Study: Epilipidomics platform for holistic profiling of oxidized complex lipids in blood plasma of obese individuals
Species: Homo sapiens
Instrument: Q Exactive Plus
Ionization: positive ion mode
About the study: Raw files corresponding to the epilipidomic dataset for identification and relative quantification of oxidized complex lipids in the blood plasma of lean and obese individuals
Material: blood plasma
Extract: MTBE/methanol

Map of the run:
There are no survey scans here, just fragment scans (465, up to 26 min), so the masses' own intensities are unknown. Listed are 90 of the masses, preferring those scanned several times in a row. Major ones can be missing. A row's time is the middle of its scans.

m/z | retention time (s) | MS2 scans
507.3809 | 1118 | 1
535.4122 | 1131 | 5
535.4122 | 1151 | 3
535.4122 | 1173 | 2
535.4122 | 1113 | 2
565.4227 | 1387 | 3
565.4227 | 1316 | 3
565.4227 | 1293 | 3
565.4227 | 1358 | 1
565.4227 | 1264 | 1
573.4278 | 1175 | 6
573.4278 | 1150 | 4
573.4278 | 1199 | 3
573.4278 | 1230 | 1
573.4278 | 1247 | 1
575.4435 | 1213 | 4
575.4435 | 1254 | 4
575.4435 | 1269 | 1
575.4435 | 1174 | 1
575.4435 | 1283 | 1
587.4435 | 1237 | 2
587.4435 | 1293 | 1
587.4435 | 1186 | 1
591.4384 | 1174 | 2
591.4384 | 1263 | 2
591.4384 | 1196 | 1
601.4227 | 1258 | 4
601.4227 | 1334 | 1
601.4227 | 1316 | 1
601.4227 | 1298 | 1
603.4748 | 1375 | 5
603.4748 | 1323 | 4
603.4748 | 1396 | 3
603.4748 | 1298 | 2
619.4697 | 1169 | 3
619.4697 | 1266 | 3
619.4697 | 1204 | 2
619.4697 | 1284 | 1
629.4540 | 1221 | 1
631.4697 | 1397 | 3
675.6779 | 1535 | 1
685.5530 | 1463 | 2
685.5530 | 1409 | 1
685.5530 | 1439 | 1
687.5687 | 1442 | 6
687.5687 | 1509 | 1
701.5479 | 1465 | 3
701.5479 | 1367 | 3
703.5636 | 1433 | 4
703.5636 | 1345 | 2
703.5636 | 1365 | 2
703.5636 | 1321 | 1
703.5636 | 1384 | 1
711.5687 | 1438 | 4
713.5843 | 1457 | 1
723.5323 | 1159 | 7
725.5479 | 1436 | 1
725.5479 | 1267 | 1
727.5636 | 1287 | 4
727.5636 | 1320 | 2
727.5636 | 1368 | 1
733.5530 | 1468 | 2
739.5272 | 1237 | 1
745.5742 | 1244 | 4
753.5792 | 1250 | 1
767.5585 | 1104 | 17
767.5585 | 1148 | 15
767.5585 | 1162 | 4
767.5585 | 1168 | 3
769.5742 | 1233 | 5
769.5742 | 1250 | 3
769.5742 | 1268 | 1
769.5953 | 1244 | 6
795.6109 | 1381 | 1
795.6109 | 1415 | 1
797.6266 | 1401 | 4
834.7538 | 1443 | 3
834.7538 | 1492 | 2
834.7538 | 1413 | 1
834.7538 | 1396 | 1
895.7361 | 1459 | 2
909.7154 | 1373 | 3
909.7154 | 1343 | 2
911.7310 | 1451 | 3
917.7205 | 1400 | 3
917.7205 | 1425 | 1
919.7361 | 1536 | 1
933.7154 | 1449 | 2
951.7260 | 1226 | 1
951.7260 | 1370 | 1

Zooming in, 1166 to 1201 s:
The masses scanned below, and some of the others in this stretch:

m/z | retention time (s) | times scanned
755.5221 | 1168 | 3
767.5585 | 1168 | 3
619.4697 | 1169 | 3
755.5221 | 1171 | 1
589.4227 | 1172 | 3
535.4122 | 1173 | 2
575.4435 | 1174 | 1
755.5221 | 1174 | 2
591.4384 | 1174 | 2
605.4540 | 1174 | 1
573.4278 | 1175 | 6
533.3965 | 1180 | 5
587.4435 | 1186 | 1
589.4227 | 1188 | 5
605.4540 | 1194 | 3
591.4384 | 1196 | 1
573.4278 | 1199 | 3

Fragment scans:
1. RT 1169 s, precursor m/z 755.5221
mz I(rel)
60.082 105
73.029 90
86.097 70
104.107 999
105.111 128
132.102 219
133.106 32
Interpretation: By mass alone: 132.102 C6H14NO2+, 104.107 C5H14NO+, 86.097 C5H12N+, 73.029 C3H5O2+. Commonly read as 104.107 (choline), though other structures fit. Formula: undetermined. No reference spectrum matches.

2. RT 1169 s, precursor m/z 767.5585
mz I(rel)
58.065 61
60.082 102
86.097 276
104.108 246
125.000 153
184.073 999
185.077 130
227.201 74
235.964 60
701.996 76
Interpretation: By mass alone: 104.108 C5H14NO+, 86.097 C5H12N+. Commonly read as 104.108 (choline), though other structures fit. Formula: undetermined. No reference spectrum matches.

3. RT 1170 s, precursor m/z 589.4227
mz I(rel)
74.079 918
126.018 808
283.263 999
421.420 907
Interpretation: Ion formula probably C32H62O7P+. A better scan would help confirm this.

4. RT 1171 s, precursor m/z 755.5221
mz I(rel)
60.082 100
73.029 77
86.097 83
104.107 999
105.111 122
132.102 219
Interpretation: By mass alone: 132.102 C6H14NO2+, 104.107 C5H14NO+, 86.097 C5H12N+. Commonly read as 104.107 (choline), though other structures fit. Formula: undetermined. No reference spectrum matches.

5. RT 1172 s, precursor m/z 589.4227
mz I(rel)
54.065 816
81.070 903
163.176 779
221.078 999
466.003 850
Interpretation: Ion formula probably C32H62O7P+. A better scan would help confirm this.

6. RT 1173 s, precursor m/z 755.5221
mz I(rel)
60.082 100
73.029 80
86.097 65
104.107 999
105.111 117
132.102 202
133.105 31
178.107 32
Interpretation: By mass alone: 132.102 C6H14NO2+, 104.107 C5H14NO+, 86.097 C5H12N+, 73.029 C3H5O2+. Commonly read as 104.107 (choline), though other structures fit. Formula: undetermined. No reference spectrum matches.

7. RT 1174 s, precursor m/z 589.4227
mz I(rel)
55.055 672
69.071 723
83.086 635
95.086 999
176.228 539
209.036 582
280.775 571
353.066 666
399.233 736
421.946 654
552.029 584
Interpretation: Ion formula probably C32H62O7P+. A better scan would help confirm this.

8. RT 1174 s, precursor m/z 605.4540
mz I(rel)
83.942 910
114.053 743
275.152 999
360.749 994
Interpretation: Ion formula probably C33H66O7P+. A better scan would help confirm this. Some main peaks are unassigned, so the spectrum may be mixed.

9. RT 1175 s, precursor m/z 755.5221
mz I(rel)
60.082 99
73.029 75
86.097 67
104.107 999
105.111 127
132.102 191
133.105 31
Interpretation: By mass alone: 132.102 C6H14NO2+, 104.107 C5H14NO+, 86.097 C5H12N+, 73.029 C3H5O2+. Commonly read as 104.107 (choline), though other structures fit. Formula: undetermined. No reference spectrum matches.

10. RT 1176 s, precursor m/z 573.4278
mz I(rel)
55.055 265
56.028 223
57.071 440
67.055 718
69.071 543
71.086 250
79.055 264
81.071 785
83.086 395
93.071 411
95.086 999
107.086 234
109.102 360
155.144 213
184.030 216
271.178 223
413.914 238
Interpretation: By mass alone: 109.102 C8H13+, 95.086 C7H11+, 93.071 C7H9+, 83.086 C6H11+, 81.071 C6H9+. Formula: undetermined. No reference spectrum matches.

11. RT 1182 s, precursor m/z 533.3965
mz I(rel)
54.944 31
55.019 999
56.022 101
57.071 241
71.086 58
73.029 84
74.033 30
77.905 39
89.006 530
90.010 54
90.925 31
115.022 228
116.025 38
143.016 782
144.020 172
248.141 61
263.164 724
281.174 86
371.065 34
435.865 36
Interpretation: By mass alone: 73.029 C3H5O2+, 71.086 C5H11+. Formula: undetermined. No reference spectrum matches.

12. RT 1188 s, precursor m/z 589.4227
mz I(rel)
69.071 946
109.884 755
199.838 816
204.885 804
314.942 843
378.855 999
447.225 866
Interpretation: Ion formula probably C32H62O7P+. A better scan would help confirm this. Some main peaks are unassigned, so the spectrum may be mixed.

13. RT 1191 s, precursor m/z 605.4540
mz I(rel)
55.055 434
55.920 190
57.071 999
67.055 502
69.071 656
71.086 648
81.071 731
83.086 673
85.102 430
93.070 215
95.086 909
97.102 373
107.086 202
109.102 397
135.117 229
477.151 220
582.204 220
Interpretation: A weak lead: PA O-30:1, C33H65O7P, [M+H]+. A better scan would help confirm this.

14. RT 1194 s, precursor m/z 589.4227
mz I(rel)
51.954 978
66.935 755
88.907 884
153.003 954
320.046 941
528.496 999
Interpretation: Ion formula probably C32H62O7P+. A better scan would help confirm this.

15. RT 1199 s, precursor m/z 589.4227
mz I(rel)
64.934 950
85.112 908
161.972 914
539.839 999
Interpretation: Ion formula probably C32H62O7P+. A better scan would help confirm this.

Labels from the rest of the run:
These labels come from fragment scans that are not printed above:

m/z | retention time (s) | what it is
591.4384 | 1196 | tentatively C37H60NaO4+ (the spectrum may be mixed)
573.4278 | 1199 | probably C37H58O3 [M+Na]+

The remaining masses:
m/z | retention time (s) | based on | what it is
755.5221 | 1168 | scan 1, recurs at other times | unassigned (perhaps background, or a peak's tail)
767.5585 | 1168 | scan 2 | unassigned
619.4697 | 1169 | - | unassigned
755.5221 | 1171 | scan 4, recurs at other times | unassigned (perhaps background, or a peak's tail)
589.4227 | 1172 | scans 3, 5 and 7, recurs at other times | tentatively C32H62O7P+ (perhaps background, or a peak's tail)
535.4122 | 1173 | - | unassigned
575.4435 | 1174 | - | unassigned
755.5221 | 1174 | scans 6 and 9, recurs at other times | unassigned (perhaps background, or a peak's tail)
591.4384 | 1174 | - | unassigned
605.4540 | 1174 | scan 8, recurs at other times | tentatively C33H66O7P+ (the spectrum may be mixed) (perhaps background, or a peak's tail)
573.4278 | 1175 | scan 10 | unassigned
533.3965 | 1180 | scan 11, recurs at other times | unassigned (perhaps background, or a peak's tail)
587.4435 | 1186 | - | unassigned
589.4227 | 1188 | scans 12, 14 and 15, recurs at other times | tentatively C32H62O7P+ (the spectrum may be mixed) (perhaps background, or a peak's tail)
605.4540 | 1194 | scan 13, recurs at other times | tentatively PA O-30:1, C33H65O7P [M+H]+ (perhaps background, or a peak's tail)